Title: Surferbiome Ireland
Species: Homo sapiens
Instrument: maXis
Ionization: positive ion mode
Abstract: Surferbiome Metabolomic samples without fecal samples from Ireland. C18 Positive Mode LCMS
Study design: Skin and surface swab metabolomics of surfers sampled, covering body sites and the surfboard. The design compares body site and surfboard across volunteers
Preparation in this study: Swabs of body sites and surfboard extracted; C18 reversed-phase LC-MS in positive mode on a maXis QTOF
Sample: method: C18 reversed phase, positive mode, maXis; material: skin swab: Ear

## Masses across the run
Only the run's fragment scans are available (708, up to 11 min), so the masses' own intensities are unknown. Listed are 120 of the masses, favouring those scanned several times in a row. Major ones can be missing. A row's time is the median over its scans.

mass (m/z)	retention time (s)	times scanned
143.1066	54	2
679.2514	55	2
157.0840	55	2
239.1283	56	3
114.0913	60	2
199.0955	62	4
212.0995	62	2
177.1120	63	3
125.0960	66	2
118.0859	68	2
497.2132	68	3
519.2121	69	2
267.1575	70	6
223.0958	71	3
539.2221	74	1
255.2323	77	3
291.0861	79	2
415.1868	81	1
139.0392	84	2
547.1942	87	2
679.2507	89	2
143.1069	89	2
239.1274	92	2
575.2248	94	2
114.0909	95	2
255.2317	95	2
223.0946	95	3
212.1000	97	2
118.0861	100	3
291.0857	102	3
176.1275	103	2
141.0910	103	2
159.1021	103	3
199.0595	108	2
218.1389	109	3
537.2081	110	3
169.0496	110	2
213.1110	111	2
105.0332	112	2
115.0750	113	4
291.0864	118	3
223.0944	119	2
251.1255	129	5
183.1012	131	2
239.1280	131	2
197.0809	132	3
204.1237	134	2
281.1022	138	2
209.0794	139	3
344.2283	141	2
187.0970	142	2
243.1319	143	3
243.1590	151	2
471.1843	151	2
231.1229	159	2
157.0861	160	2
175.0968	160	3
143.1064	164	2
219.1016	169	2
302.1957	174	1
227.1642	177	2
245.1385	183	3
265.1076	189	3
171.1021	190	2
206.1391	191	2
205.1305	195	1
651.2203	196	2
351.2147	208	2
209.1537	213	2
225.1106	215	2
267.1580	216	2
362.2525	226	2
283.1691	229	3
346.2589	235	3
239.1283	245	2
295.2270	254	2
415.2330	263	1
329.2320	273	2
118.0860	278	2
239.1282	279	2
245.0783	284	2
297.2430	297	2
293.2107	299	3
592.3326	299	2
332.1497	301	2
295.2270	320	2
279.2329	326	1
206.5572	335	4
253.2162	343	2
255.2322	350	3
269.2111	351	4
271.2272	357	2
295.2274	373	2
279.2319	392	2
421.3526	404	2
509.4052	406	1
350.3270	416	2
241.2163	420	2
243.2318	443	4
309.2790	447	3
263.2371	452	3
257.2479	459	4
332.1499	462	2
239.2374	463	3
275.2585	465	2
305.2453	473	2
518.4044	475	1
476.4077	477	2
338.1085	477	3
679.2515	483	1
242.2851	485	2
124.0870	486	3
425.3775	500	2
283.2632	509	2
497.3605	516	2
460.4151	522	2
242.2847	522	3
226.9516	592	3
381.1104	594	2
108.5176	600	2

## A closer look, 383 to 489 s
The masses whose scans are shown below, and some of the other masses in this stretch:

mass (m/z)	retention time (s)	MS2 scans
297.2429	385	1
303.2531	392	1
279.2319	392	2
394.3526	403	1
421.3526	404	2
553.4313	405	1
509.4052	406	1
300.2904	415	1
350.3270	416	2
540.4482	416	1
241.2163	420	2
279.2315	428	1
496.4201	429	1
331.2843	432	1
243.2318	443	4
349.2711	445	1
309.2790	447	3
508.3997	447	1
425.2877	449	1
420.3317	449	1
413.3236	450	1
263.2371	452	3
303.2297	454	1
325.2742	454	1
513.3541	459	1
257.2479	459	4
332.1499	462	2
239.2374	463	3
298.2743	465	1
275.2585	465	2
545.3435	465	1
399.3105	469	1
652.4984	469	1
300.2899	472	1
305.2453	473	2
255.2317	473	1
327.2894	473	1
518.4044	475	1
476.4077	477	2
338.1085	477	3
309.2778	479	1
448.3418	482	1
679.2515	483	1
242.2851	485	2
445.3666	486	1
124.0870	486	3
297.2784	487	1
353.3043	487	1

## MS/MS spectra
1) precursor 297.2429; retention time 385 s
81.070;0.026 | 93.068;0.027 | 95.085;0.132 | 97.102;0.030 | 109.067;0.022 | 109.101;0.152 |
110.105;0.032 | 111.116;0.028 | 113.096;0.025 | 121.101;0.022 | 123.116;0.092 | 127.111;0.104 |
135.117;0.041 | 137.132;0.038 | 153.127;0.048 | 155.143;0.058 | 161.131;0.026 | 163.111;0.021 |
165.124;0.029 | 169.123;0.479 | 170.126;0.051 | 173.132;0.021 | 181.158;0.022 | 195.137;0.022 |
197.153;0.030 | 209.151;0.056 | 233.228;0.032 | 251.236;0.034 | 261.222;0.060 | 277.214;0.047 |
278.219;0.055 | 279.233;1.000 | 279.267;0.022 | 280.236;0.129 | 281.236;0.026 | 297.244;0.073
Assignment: Ion formula C18H33O3+; adduct and structure open.
Peak assignments:
- 297.244 precursor
- 279.233 C18H31O2+
- 261.222 C18H29O+
- 169.123 C10H17O2+
- 155.143 C10H19O+
- 153.127 C10H17O+
- 135.117 C10H15+
- 127.111 C8H15O+
- 123.116 C9H15+
- 109.101 C8H13+
- 95.085 C7H11+

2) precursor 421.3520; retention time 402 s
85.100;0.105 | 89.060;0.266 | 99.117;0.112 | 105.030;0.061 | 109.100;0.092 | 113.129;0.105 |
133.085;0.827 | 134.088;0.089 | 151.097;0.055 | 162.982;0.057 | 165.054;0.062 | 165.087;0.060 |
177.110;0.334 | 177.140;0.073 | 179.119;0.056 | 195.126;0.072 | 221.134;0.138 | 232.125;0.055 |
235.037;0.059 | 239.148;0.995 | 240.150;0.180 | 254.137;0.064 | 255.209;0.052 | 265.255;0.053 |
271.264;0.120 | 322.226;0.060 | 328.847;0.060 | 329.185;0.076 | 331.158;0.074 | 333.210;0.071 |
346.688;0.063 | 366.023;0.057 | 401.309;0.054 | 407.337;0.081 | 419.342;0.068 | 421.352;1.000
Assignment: Ion C23H49O6+, likely [M+H]+ of C23H48O6; structure open. Class: Organooxygen compounds.
Peak assignments:
- 421.352 precursor
- 407.337 C22H47O6+
- 271.264 C17H35O2+
- 239.148 C10H23O6+
- 151.097 C6H15O4+
- 99.117 C7H15+
- 85.100 C6H13+
Ranked candidates for C23H48O6 [M+H]+:
- 2-[2-[2-[2-(2-tridecoxyethoxy)ethoxy]ethoxy]ethoxy]ethanol, CCCCCCCCCCCCCOCCOCCOCCOCCOCCO (0.46)
- CC(C)CC(C)CC(C)CC(C)COCCOCCOCCOCCOCCO (0.04)
- CC(C)CC(C)CCCC(C)CCOCCOCCOCCOCCOCCO (0.03)
- none of these (0.47)

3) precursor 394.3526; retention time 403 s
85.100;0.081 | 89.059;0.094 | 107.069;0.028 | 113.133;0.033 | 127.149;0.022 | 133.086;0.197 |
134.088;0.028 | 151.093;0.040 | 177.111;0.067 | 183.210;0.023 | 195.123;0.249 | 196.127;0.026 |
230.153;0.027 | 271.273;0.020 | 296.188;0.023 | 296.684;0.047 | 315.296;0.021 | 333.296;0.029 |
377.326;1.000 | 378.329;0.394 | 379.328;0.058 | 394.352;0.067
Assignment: Ion C21H48NO5+, likely [M+NH4]+ of C21H44O5; structure open. Class: Organooxygen compounds.
Peak assignments:
- 394.352 precursor
- 377.326 C21H45O5+
- 195.123 C8H19O5+
- 85.100 C6H13+
Ranked candidates for C21H44O5 [M+NH4]+:
- 2-[2-[2-(2-tridecoxyethoxy)ethoxy]ethoxy]ethanol, CCCCCCCCCCCCCOCCOCCOCCOCCO (0.24)
- 2-[2-[2-[2-(11-methyldodecoxy)ethoxy]ethoxy]ethoxy]ethanol, CC(C)CCCCCCCCCCOCCOCCOCCOCCO (0.10)
- CCCCCCCCCC(C)CCOCCOCCOCCOCCO (in silico) (0.03)
- none of these (0.63)

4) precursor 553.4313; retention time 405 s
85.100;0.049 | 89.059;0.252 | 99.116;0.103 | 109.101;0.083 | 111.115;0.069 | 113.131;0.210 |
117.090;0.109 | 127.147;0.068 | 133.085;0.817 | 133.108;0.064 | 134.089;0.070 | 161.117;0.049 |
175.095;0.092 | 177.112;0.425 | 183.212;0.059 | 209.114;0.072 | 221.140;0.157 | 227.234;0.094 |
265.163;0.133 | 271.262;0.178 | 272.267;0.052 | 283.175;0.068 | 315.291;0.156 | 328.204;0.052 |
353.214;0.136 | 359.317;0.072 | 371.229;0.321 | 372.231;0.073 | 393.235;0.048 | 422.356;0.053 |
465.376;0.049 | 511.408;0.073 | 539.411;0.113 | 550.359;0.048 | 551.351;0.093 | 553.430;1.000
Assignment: Ion C29H61O9+, likely [M+H]+ of C29H60O9; structure open. Class: Organooxygen compounds.
Peak assignments:
- 465.376 C25H53O7+
- 371.229 C16H35O9+
- 359.317 C21H43O4+
- 315.291 C19H39O3+
- 283.175 C12H27O7+
- 271.262 C17H35O2+
- 221.140 C10H21O5+
- 177.112 C8H17O4+
- 161.117 C8H17O3+
- 133.085 C6H13O3+
- 127.147 C9H19+
- 117.090 C6H13O2+
- 109.101 C8H13+
- 99.116 C7H15+
- 89.059 C4H9O2+
Ranked candidates for C29H60O9 [M+H]+:
- CCCCCCCCCCCCCOCCOCCOCCOCCOCCOCCOCCOCCO (0.36)
- CC(C)CCCCCCCCCCOCCOCCOCCOCCOCCOCCOCCOCCO (0.05)
- none of these (0.59)

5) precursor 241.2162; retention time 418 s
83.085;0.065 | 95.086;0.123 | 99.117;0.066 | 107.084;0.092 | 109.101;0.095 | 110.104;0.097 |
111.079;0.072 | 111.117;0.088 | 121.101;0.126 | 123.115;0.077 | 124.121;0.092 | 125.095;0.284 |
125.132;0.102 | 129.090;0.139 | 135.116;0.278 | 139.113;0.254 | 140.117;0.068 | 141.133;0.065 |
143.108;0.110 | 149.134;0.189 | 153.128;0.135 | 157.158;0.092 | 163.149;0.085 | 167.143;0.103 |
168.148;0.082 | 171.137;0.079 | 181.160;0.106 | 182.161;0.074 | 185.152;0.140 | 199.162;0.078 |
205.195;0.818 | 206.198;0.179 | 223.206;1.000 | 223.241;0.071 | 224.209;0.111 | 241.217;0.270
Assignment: Ion C15H29O2+, likely [M+H]+ of C15H28O2; structure open.
Peak assignments:
- 241.217 precursor
- 223.206 C15H27O+
- 205.195 C15H25+
- 171.137 C10H19O2+
- 167.143 C11H19O+
- 163.149 C12H19+
- 157.158 C10H21O+
- 153.128 C10H17O+
- 139.113 C9H15O+
- 125.132 C9H17+
- 121.101 C9H13+
- 111.117 C8H15+
- 109.101 C8H13+
- 99.117 C7H15+
- 95.086 C7H11+
- 83.085 C6H11+

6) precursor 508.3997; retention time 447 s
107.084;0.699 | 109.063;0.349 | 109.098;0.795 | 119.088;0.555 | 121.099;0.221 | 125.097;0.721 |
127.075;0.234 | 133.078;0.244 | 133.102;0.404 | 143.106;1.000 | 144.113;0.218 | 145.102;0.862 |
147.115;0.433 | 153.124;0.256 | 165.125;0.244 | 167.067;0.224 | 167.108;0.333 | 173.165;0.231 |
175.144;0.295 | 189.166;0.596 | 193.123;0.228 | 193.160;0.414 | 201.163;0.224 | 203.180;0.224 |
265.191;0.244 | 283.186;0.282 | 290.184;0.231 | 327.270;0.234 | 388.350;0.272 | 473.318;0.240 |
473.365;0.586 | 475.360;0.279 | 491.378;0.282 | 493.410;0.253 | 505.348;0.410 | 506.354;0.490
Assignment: Tentatively Cycloastragenol, CC(C)(O)C1CCC(C)(C2C(O)CC3(C)C4CC(O)C5C(C)(C)C(O)CCC56CC46CCC23C)O1 or a related isomer (C30H50O5, [M+NH4]+). Much of the strong signal is not assigned to this ion.

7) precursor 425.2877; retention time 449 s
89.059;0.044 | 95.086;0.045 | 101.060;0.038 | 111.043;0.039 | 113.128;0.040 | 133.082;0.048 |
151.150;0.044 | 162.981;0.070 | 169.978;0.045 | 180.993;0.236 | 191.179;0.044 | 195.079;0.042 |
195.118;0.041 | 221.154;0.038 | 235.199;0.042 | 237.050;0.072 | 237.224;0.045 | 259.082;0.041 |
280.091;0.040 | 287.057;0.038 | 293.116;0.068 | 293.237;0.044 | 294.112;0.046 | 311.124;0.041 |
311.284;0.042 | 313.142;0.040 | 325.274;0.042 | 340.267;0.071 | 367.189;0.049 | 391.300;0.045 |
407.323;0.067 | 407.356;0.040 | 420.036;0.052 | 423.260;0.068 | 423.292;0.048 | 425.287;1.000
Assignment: Tentative composition C22H42NaO6+. Another ion of the same compound would help confirm this.

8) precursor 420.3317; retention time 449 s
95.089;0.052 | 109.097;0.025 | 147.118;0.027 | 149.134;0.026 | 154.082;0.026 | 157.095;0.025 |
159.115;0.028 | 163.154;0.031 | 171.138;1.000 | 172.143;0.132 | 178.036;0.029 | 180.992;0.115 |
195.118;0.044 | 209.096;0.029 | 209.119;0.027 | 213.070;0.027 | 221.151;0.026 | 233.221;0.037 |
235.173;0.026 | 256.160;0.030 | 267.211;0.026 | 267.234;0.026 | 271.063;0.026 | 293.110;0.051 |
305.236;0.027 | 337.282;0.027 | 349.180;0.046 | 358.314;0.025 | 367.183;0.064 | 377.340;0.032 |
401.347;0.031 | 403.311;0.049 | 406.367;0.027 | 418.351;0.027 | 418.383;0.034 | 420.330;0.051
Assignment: Tentatively Triethylene glycol bis(2-ethylhexanoate), CCCCC(CC)C(=O)OCCOCCOCCOC(=O)C(CC)CCCC or a related isomer (C22H42O6, [M+NH4]+).
Peak assignments:
- 420.330 precursor
- 171.138 C10H19O2+
Ranked candidates for C22H42O6 [M+NH4]+:
- Triethylene glycol bis(2-ethylhexanoate), CCCCC(CC)C(=O)OCCOCCOCCOC(=O)C(CC)CCCC (0.11)
- none of these (0.89)

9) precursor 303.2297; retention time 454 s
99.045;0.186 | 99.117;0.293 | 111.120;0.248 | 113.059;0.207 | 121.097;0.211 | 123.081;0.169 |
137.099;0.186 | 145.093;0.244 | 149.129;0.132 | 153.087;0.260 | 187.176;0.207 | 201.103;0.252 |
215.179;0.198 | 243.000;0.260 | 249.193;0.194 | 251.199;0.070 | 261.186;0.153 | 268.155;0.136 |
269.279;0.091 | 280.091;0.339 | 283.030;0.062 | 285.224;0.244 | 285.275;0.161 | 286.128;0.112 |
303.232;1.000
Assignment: Ion formula C18H32NaO2+; adduct and structure open. Another ion of the same compound would help confirm this.

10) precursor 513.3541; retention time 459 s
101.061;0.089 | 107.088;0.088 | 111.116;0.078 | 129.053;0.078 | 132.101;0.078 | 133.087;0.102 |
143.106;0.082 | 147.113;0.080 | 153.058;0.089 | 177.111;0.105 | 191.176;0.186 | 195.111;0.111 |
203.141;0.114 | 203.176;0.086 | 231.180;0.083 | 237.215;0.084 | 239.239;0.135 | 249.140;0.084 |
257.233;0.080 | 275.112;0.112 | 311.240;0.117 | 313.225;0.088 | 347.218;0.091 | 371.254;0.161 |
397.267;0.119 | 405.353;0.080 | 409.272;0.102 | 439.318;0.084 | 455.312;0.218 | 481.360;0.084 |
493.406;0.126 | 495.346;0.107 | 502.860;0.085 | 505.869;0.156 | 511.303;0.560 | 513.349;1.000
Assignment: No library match. Formula: undetermined. By mass alone: 133.087 C6H13O3+, 111.116 C8H15+.

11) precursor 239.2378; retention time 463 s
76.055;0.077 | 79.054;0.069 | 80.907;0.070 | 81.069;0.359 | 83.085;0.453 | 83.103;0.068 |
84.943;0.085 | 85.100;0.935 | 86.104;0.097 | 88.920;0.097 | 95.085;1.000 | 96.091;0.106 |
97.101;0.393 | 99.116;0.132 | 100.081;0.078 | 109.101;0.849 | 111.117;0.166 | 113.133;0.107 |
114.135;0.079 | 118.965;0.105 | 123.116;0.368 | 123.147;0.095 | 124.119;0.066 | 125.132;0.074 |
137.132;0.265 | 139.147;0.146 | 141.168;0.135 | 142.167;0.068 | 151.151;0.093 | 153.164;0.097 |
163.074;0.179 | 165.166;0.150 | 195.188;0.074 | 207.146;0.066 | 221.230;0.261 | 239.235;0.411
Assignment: Ion formula C16H31O+; adduct and structure open.
Peak assignments:
- 239.235 precursor
- 153.164 C11H21+
- 137.132 C10H17+
- 125.132 C9H17+
- 113.133 C8H17+
- 111.117 C8H15+
- 109.101 C8H13+
- 99.116 C7H15+
- 97.101 C7H13+
- 95.085 C7H11+
- 85.100 C6H13+
- 83.085 C6H11+
- 81.069 C6H9+
- 79.054 C6H7+

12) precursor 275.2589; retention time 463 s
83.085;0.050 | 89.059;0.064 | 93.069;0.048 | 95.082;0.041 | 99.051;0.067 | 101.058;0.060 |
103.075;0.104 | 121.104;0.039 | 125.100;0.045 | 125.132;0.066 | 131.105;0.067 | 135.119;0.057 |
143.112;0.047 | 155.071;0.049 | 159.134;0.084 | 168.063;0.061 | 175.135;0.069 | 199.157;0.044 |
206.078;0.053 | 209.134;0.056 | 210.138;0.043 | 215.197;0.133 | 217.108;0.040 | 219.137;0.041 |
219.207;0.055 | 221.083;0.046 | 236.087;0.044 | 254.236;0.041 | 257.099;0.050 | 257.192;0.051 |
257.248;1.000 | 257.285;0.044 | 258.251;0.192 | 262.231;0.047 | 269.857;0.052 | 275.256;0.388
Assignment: Tentative composition C16H35O3+.
Peak assignments:
- 275.256 precursor
- 257.248 C16H33O2+
- 125.132 C9H17+
- 103.075 C5H11O2+
- 93.069 C7H9+
- 83.085 C6H11+

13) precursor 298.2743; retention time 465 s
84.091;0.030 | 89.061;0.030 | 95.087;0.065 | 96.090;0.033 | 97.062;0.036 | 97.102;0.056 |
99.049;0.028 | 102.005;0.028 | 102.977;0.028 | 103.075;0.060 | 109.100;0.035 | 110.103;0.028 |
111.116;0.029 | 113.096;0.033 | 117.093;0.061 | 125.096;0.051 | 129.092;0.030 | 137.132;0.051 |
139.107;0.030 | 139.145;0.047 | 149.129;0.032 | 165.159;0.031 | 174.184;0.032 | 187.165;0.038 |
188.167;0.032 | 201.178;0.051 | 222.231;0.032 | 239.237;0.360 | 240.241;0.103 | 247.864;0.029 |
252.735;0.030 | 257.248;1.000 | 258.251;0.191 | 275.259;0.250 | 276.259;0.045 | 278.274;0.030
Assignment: Ion formula C18H36NO2+; adduct and structure open.
Peak assignments:
- 257.248 C16H33O2+
- 239.237 C16H31O+
- 137.132 C10H17+
- 125.096 C8H13O+
- 103.075 C5H11O2+
- 97.102 C7H13+

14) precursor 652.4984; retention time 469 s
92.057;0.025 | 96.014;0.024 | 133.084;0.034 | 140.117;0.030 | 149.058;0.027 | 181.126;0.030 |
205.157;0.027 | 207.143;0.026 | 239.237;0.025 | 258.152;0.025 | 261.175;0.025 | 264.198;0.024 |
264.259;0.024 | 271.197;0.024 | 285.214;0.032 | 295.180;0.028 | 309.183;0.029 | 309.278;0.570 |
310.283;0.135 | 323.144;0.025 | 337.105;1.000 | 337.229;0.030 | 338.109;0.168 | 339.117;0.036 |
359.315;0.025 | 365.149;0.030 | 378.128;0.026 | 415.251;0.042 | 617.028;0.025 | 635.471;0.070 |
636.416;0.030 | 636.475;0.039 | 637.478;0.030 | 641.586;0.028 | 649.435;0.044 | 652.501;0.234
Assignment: Ion formula C34H70NO10+; adduct and structure open.

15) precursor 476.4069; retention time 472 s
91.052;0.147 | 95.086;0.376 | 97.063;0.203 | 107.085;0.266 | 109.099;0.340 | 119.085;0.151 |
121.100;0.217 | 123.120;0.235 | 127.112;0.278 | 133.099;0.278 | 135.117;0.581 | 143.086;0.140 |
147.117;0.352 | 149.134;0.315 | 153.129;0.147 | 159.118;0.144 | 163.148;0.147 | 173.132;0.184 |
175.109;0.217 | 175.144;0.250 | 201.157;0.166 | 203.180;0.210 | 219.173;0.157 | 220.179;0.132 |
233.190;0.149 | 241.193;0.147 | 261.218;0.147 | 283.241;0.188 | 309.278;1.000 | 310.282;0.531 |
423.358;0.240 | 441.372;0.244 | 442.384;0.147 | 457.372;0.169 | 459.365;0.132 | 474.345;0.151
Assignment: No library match. Formula: undetermined. By mass alone: 173.132 C13H17+, 163.148 C12H19+, 159.118 C12H15+, 147.117 C11H15+, 143.086 C11H11+, 135.117 C10H15+, 121.100 C9H13+, 119.085 C9H11+, 107.085 C8H11+, 95.086 C7H11+.

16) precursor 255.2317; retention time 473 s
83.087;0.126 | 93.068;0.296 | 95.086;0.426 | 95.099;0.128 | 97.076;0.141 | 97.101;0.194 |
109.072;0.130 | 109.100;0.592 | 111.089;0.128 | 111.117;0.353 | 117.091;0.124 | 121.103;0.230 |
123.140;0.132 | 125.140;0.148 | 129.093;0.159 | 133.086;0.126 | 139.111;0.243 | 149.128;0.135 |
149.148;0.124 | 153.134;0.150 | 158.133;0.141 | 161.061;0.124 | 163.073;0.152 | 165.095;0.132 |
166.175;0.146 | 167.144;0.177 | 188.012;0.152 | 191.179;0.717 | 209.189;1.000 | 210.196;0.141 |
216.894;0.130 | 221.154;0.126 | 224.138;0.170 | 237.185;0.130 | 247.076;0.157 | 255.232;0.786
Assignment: Likely the lipid FA 14:1 ethyl ester (C16H30O2, [M+H]+).

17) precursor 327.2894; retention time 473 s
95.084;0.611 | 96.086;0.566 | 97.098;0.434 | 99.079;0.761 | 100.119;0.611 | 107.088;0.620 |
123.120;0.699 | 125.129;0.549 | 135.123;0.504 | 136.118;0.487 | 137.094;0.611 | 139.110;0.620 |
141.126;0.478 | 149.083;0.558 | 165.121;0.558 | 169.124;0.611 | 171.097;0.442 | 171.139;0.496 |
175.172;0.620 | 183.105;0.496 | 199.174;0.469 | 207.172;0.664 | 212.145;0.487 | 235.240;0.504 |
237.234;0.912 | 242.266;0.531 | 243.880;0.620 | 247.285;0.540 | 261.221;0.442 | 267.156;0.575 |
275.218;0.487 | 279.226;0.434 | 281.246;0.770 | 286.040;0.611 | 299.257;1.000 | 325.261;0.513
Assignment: Tentative composition C20H39O3+. Much of the strong signal is not assigned to this ion.

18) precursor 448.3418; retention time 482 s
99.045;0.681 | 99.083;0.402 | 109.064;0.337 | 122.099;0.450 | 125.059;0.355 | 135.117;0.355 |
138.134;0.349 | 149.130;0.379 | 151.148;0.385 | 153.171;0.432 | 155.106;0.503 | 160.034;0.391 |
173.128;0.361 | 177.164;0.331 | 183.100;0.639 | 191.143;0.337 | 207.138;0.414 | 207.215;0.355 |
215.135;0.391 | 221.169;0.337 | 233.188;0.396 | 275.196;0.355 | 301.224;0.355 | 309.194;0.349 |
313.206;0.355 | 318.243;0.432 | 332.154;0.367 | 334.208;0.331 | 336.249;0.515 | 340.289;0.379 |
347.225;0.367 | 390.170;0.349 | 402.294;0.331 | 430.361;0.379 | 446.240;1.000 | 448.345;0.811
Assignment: Tentative composition C27H46NO4+. A better scan would help confirm this. Much of the strong signal is not assigned to this ion.

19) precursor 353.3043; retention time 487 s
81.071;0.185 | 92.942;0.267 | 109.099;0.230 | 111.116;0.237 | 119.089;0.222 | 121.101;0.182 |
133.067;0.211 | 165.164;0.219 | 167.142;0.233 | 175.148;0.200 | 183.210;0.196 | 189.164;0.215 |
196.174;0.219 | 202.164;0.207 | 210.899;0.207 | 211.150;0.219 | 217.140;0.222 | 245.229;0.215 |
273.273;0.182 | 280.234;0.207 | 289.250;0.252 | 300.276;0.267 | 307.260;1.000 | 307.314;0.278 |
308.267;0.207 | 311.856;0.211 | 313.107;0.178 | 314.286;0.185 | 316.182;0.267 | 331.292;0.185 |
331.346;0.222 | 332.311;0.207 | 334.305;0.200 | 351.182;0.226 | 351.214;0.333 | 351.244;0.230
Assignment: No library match. Formula: undetermined. By mass alone: 165.164 C12H21+, 121.101 C9H13+.

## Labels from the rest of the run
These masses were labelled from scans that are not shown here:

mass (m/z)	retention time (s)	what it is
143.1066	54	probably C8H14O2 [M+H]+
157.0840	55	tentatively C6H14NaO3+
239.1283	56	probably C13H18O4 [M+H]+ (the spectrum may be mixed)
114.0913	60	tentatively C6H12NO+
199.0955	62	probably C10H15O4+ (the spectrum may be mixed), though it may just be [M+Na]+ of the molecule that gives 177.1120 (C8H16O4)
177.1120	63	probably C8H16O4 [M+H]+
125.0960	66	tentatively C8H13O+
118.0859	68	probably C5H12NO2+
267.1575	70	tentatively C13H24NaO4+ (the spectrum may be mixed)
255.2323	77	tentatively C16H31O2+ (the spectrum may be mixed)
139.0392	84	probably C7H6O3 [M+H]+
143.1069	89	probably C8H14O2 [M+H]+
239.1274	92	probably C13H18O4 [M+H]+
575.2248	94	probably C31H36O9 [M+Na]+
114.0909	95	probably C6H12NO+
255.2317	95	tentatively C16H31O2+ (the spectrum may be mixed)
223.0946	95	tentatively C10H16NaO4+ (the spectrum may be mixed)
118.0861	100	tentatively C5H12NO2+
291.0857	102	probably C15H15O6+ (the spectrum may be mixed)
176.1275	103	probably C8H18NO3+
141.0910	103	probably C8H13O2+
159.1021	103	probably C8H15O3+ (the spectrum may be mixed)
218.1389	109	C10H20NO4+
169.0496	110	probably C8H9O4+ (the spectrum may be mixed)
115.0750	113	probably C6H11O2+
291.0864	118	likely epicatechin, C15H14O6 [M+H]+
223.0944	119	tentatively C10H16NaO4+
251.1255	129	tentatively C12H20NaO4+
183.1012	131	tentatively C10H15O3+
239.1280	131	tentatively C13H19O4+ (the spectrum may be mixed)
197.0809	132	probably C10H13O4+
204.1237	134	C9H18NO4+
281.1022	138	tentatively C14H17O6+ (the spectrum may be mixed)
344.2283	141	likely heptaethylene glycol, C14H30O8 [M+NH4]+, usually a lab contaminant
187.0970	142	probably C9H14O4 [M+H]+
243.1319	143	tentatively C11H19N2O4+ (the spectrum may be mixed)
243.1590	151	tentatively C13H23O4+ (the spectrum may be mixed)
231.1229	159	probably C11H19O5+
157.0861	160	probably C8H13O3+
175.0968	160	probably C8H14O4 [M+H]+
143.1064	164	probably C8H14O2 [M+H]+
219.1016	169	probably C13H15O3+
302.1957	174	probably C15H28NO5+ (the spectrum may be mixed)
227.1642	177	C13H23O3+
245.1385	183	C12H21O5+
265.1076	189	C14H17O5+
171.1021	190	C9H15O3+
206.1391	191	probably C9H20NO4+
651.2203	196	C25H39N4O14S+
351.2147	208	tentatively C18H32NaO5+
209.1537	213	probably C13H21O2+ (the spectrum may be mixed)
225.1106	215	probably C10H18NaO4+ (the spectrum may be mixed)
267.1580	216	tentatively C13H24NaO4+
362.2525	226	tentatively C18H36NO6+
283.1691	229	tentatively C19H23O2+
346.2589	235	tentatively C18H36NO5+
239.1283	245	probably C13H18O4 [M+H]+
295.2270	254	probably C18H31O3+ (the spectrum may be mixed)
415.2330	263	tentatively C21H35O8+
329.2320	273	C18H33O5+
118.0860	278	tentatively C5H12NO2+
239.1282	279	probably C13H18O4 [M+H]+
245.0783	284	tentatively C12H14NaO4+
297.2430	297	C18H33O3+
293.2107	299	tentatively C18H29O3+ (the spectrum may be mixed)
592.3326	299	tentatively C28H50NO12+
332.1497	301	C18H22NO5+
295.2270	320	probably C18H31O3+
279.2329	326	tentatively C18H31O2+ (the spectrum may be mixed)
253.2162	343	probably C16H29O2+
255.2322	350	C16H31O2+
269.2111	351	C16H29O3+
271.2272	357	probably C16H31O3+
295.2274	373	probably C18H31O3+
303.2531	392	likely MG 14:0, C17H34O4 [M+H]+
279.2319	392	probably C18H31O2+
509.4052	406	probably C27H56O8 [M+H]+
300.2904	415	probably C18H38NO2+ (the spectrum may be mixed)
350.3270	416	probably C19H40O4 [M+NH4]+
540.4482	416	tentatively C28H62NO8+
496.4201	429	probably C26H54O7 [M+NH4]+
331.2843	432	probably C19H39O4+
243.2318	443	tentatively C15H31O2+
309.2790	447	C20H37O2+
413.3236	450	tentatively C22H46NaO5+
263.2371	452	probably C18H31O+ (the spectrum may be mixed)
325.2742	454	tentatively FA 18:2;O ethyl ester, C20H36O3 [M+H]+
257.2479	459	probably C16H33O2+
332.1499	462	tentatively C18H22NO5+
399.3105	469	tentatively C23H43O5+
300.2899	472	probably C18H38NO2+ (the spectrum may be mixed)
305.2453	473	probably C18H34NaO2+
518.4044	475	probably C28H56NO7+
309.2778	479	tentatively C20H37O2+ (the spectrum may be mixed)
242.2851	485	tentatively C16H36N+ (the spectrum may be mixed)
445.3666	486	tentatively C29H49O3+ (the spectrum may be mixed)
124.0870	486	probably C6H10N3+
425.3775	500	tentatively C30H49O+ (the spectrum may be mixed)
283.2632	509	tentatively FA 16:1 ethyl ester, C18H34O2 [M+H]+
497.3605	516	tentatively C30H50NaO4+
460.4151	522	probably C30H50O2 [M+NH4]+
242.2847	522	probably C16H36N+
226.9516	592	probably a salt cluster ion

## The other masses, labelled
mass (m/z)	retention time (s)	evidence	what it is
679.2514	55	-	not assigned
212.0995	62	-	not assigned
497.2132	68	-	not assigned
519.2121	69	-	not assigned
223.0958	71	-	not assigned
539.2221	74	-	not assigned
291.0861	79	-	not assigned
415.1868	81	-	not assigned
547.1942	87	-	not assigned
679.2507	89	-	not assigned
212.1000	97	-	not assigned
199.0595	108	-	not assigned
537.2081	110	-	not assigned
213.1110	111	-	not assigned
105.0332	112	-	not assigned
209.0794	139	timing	probably [M+Na]+ of the molecule that gives 187.0970 (C9H14O4)
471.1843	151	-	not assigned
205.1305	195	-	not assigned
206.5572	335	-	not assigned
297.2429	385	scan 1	C18H33O3+
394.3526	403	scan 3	probably C21H44O5 [M+NH4]+
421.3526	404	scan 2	probably C23H48O6 [M+H]+
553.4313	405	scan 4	probably C29H60O9 [M+H]+
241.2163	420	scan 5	probably C15H28O2 [M+H]+
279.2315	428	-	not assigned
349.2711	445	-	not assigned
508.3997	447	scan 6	tentatively Cycloastragenol or an isomer, C30H50O5 [M+NH4]+ (the spectrum may be mixed)
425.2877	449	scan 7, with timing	probably [M+Na]+ of the molecule that gives 420.3317 (tentatively Triethylene glycol bis(2-ethylhexanoate) or an isomer), usually a lab contaminant
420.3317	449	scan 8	tentatively Triethylene glycol bis(2-ethylhexanoate) or an isomer, C22H42O6 [M+NH4]+, usually a lab contaminant
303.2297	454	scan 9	probably C18H32NaO2+
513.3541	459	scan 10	not assigned
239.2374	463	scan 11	C16H31O+
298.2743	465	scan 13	C18H36NO2+
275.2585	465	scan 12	tentatively C16H35O3+
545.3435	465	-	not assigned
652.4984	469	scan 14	probably C34H70NO10+
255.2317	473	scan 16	likely FA 14:1 ethyl ester, C16H30O2 [M+H]+
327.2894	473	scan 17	tentatively C20H39O3+ (the spectrum may be mixed)
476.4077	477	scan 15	not assigned
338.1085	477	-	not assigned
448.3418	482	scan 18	tentatively C27H46NO4+ (the spectrum may be mixed)
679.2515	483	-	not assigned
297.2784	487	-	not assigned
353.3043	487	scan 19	not assigned
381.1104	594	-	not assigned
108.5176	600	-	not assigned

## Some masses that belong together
- At 142 s, 2 masses probably come from one molecule, C9H14O4: 187.0970 [M+H]+ and 209.0794 [M+Na]+.
- At 449 s, 2 masses probably come from one molecule, tentatively Triethylene glycol bis(2-ethylhexanoate) or an isomer (C22H42O6), usually a lab contaminant: 420.3317 [M+NH4]+ and 425.2877 [M+Na]+.